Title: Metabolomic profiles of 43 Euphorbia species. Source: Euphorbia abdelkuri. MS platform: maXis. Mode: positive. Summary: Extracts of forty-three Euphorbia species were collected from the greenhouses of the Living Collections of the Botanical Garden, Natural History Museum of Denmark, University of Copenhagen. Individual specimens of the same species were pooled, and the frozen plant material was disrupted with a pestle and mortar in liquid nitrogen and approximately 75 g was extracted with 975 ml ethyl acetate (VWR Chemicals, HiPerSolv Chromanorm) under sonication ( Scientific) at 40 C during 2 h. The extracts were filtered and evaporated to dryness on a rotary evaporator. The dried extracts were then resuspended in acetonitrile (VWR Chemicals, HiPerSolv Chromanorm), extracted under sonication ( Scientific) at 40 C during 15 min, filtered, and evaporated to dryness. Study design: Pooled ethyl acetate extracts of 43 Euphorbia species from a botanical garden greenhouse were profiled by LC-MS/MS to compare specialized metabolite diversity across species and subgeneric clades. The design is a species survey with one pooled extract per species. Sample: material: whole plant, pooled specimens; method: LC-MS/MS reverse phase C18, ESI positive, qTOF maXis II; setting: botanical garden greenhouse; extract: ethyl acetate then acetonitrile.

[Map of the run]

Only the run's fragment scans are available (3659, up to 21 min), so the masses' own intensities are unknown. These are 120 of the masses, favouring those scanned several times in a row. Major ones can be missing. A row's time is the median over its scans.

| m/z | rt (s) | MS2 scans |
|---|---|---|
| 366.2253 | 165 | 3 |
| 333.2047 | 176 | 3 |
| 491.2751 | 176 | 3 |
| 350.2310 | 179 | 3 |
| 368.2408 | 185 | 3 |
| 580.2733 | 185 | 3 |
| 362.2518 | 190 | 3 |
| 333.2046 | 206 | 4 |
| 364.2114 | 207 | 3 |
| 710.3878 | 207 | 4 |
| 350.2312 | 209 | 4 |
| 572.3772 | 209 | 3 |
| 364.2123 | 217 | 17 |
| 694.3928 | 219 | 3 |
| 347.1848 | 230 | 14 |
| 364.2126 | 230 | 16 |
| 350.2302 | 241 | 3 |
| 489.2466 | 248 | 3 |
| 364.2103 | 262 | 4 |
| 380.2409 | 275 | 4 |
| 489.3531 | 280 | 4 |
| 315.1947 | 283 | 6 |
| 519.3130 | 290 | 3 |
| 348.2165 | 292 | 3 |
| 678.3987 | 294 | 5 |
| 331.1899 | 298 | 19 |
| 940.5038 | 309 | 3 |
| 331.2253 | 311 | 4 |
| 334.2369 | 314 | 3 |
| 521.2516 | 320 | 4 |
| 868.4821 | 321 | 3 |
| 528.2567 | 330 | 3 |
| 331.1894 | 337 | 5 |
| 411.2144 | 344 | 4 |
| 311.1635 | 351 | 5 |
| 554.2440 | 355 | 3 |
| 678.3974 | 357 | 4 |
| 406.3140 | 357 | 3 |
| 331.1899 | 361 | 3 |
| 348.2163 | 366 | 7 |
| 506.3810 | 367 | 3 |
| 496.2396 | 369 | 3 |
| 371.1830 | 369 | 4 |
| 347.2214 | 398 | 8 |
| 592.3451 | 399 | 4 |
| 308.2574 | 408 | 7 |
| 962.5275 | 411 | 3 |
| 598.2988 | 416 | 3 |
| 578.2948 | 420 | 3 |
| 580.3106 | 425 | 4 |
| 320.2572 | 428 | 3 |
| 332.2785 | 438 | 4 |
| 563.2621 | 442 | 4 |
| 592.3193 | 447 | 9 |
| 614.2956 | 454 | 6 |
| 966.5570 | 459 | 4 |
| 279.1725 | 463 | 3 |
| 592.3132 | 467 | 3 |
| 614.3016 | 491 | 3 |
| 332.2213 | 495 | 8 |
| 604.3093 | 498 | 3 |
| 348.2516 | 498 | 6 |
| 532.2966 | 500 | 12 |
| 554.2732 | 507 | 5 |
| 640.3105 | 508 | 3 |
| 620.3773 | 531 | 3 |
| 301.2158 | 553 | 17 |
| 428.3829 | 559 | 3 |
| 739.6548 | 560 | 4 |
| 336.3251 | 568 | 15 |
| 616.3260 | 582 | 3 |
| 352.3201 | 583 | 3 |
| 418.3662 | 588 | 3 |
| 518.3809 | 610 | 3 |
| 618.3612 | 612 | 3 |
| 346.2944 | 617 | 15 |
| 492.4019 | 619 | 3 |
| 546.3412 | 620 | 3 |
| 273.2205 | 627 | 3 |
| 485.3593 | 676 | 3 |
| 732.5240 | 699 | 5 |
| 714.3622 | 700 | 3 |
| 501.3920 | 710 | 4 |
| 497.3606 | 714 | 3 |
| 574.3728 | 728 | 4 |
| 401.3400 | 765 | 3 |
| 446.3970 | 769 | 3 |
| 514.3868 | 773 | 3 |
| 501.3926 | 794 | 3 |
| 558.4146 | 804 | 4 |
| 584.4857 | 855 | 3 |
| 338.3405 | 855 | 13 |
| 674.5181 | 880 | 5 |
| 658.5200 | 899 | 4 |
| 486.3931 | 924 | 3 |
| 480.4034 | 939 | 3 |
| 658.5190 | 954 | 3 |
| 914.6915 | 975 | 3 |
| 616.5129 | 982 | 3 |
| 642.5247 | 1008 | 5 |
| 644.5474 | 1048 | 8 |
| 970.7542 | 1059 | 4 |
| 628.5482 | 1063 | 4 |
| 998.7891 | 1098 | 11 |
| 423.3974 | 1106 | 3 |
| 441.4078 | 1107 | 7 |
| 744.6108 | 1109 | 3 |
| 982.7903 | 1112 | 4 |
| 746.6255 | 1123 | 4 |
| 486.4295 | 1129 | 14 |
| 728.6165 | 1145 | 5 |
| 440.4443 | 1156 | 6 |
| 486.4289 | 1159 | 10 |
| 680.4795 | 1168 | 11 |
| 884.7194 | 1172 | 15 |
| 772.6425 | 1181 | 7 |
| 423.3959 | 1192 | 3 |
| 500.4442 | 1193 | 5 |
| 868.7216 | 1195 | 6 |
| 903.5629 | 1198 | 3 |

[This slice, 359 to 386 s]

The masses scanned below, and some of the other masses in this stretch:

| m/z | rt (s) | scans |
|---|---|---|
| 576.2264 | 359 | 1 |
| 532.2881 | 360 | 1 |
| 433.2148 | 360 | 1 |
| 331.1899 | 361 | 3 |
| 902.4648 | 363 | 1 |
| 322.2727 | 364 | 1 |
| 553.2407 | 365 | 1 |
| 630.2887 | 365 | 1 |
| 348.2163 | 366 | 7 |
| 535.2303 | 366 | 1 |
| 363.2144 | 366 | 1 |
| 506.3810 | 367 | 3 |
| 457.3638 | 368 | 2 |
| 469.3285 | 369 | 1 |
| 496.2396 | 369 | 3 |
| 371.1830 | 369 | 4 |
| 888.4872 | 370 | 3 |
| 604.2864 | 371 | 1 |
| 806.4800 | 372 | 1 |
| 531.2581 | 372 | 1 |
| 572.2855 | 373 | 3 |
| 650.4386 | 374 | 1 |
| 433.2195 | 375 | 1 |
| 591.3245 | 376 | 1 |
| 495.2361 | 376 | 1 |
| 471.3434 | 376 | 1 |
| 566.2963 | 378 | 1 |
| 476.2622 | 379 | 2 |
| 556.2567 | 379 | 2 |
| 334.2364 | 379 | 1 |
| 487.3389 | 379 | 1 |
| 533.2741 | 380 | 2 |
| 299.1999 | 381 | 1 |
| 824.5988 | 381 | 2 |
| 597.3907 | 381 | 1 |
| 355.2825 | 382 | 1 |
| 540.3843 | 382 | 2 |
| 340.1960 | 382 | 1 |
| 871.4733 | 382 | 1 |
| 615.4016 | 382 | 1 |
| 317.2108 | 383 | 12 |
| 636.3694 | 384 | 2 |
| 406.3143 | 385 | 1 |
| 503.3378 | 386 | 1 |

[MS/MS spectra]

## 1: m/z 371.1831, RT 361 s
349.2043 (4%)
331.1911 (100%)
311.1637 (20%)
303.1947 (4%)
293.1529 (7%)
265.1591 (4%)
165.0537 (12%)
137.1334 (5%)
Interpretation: Tentative composition C22H27O5+. Another ion of the same compound would help confirm this.

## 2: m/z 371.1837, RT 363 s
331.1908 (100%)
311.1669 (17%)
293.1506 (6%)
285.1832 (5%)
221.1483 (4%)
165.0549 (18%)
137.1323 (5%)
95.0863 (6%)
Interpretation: Tentative composition C22H27O5+. Possibly formed in the source.

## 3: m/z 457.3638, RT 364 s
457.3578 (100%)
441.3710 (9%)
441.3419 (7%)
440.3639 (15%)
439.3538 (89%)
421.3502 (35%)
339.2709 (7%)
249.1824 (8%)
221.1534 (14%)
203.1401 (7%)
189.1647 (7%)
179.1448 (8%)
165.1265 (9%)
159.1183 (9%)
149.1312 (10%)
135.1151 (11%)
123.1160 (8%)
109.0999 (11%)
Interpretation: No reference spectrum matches. No formula scored well. Neutral losses: H2O to 439.3538. Low-mass fragments fit 165.1265 C11H17O+, 123.1160 C9H15+, 109.0999 C8H13+.

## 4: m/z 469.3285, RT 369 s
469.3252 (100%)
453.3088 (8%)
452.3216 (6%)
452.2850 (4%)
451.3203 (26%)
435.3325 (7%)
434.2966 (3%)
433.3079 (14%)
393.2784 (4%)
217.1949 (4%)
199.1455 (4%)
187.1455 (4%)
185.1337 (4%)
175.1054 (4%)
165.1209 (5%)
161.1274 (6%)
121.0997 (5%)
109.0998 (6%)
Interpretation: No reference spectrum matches. No formula scored well. Neutral losses: 2 H2O to 433.3079. Low-mass fragments fit 161.1274 C7H17N2O2+, 109.0998 C8H13+.

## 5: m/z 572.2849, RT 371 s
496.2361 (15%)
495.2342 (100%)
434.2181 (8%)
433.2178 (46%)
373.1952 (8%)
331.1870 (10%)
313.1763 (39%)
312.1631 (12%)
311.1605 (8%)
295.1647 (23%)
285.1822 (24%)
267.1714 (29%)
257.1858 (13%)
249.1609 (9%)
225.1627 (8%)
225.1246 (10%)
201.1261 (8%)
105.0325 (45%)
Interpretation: Assigned product ions: 495.2342 C29H35O7+, 433.2178 C24H33O7+. C31H42NO9+; most likely C31H38O9 as [M+NH4]+. No structure assigned. (p = 0.93)

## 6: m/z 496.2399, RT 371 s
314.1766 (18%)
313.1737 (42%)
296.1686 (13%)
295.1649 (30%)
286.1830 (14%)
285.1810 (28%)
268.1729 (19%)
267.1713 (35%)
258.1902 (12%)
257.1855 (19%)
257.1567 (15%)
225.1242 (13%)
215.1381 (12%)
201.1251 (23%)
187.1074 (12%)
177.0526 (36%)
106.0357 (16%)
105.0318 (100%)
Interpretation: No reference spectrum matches. No formula scored well.

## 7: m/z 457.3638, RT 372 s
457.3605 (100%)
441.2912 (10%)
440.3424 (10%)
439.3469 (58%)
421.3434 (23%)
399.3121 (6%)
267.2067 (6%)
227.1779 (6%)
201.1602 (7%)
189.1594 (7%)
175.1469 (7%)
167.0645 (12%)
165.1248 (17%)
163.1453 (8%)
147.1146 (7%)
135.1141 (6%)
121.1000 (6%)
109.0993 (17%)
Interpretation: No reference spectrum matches. No formula scored well. Neutral losses: 2 H2O to 421.3434.

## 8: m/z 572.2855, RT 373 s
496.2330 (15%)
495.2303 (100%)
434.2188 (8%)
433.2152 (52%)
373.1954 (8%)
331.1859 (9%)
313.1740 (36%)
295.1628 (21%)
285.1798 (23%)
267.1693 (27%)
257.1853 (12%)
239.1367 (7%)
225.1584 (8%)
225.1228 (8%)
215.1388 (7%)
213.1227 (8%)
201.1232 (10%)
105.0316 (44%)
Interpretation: Tentative composition C31H42NO9+. This scan alone may not settle the call. Much of the strong signal is not assigned to this ion.

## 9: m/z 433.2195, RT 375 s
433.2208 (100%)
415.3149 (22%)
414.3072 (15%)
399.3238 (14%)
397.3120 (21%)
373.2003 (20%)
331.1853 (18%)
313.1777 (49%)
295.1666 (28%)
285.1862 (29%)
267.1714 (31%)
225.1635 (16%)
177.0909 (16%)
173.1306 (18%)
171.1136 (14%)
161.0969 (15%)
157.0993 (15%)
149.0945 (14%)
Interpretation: Assigned ions: 313.1777 C20H25O3+, 295.1666 C20H23O2+, 267.1714 C19H23O+, 173.1306 C13H17+. C24H33O7+; most likely C24H32O7 as [M+H]+. No structure assigned.

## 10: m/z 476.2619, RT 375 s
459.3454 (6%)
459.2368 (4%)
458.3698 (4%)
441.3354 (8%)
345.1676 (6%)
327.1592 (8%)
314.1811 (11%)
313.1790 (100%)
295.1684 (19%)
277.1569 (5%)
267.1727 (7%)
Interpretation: Assigned product ions: 459.2368 C26H35O7+, 345.1676 C20H25O5+, 313.1790 C20H25O3+, 295.1684 C20H23O2+, 267.1727 C19H23O+. C26H38NO7+; most likely C26H34O7 as [M+NH4]+. No structure assigned. (p = 0.92)

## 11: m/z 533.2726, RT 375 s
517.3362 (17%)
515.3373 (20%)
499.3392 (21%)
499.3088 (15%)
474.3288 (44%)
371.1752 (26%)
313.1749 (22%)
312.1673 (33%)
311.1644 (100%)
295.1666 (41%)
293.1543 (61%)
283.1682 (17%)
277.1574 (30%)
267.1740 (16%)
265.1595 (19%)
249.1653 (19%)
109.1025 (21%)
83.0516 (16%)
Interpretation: Ion formula C29H41O9+; adduct and structure open. Another ion of the same compound would help confirm this.

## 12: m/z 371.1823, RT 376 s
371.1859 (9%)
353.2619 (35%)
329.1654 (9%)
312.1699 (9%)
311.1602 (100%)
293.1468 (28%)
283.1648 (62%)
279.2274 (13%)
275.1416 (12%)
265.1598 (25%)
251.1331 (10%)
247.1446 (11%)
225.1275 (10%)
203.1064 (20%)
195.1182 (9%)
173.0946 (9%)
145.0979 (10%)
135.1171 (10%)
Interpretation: Ion formula C22H27O5+; adduct and structure open. This scan alone may not settle the call. Much of the strong signal is not assigned to this ion.

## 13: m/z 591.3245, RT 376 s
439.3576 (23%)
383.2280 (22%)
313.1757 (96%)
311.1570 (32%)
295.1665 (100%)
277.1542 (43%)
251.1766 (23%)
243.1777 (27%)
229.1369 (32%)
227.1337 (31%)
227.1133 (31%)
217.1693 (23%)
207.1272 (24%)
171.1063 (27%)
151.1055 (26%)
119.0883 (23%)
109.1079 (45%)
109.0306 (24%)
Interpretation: Ion formula C31H47N2O9+; adduct and structure open. Another ion of the same compound would help confirm this.

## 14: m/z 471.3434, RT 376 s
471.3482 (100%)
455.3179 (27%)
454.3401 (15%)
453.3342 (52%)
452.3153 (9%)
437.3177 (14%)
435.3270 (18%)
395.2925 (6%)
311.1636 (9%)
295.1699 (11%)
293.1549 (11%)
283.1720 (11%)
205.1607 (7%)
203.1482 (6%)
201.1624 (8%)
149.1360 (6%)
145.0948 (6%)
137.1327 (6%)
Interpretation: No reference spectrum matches. No formula scored well.

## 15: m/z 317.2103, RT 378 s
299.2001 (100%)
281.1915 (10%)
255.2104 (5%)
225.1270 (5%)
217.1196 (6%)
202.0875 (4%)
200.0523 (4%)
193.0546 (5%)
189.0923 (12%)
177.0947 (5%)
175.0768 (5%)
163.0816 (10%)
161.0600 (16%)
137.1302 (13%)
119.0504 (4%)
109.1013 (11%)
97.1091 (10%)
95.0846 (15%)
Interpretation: Ion formula C20H29O3+; adduct and structure open. This scan alone may not settle the call.

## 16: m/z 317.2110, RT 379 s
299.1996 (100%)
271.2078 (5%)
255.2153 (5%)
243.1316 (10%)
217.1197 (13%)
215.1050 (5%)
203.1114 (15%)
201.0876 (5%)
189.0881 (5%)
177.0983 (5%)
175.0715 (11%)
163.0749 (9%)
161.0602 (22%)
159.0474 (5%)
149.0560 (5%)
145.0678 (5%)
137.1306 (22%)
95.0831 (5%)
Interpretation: C20H29O3+; most likely C20H28O3 as [M+H]+. No structure assigned. This scan alone may not settle the call. (p = 0.72)

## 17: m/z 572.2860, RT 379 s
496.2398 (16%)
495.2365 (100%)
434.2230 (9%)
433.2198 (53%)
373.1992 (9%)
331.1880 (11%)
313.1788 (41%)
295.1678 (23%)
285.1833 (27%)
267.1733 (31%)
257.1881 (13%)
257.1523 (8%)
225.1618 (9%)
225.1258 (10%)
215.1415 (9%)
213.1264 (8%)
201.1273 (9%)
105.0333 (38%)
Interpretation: C31H42NO9+; most likely C31H38O9 as [M+NH4]+. No structure assigned. (p = 0.99)

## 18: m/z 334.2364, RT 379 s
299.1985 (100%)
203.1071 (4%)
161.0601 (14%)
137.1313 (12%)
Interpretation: Fragments: 299.1985 C20H27O2+, 137.1313 C10H17+. C20H32NO3+; most likely C20H28O3 as [M+NH4]+. No structure assigned. (p = 0.99)

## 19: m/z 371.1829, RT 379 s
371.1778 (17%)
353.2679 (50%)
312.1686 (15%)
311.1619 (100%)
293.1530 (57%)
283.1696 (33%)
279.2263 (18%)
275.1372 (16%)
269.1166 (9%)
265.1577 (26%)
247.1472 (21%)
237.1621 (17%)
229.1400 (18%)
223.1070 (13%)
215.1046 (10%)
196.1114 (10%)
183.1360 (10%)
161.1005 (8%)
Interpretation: Assigned ions: 311.1619 C20H23O3+, 293.1530 C20H21O2+, 265.1577 C19H21O+, 247.1472 C19H19+. Ion formula C22H27O5+; adduct and structure open. (p = 0.96)

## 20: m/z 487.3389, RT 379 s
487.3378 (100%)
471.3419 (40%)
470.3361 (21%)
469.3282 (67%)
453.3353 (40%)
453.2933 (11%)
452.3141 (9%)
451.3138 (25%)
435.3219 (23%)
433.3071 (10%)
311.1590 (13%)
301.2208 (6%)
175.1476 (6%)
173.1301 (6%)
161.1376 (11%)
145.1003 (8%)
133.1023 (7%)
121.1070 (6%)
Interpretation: Fragment formulas: 469.3282 C30H45O4+, 433.3071 C30H41O2+. Ion formula C30H47O5+; adduct and structure open.

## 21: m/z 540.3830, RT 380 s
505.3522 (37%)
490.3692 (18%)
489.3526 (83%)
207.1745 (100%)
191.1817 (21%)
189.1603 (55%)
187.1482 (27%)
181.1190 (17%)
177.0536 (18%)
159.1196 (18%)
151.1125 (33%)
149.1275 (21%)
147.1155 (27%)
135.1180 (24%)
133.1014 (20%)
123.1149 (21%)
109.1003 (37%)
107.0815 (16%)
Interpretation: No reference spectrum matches. No formula scored well. Low-mass fragments fit 147.1155 C11H15+, 109.1003 C8H13+.

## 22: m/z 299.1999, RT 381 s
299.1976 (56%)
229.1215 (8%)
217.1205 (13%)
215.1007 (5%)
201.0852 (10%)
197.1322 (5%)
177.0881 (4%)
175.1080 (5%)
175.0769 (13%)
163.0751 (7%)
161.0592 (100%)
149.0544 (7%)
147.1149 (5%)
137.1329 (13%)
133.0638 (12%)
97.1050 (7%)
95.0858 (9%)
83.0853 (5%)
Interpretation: Comes out with scan 18, and together they fit one molecule, C20H28O3, as [M+NH4]+ there and [M+H-H2O]+ here. So this ion is probably C20H27O2+.

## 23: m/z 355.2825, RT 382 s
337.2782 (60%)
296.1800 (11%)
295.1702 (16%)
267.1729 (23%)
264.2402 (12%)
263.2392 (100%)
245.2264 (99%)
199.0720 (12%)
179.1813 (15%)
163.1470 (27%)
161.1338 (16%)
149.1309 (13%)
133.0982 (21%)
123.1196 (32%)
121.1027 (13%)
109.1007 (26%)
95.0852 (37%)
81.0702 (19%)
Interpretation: Peaks explained: 163.1470 C12H19+, 109.1007 C8H13+, 95.0852 C7H11+, 81.0702 C6H9+. Ion formula C21H39O4+; adduct and structure open.

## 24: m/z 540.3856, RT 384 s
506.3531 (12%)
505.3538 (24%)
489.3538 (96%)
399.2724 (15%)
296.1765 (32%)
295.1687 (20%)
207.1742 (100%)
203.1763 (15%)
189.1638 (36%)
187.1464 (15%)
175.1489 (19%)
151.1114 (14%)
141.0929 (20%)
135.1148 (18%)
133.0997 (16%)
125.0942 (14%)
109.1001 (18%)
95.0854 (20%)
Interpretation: Ion formula C30H54NO7+; adduct and structure open. This scan alone may not settle the call.

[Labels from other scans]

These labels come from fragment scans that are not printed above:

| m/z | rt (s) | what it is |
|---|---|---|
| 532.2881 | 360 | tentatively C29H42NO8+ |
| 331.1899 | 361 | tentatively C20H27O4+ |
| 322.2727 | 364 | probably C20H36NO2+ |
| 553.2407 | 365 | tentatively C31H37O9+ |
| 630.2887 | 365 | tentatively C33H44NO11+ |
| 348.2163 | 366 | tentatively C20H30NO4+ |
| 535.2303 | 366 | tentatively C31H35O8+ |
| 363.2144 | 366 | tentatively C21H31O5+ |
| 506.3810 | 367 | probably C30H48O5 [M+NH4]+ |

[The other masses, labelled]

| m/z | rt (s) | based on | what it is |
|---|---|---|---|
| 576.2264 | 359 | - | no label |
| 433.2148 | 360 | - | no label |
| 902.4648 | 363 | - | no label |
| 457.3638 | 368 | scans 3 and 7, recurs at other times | no label (perhaps background, or a peak's tail) |
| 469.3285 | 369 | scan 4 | no label |
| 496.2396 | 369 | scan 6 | no label |
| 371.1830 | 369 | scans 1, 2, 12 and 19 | tentatively C22H27O5+ |
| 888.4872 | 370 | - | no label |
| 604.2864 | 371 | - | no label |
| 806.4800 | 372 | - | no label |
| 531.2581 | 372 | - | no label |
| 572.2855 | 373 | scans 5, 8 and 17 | probably C31H38O9 [M+NH4]+ |
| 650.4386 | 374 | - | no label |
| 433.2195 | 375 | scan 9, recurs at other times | probably C24H32O7 [M+H]+ (perhaps background, or a peak's tail) |
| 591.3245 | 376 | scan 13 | probably C31H47N2O9+ |
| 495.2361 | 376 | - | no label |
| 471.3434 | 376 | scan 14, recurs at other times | no label (perhaps background, or a peak's tail) |
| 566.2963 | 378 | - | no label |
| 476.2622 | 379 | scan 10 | probably C26H34O7 [M+NH4]+ |
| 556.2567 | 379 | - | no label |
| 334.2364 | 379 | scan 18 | probably C20H28O3 [M+NH4]+ |
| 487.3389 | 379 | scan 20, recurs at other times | probably C30H47O5+ (perhaps background, or a peak's tail) |
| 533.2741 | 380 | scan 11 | probably C29H41O9+ |
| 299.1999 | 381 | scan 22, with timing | probably [M+H-H2O]+ of the molecule that gives 334.2364 (C20H28O3) |
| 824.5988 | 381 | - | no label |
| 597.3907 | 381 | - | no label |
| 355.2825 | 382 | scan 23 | probably C21H39O4+ |
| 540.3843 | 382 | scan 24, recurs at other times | probably C30H54NO7+ (perhaps background, or a peak's tail) |
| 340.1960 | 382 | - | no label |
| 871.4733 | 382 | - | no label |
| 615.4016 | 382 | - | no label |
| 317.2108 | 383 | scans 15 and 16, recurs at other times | probably C20H28O3 [M+H]+ (perhaps background, or a peak's tail) |
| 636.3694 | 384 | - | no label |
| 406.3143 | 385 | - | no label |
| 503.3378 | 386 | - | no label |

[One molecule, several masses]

- At 379 s, 2 masses probably come from one molecule, C20H28O3: 334.2364 [M+NH4]+ and 299.1999 [M+H-H2O]+.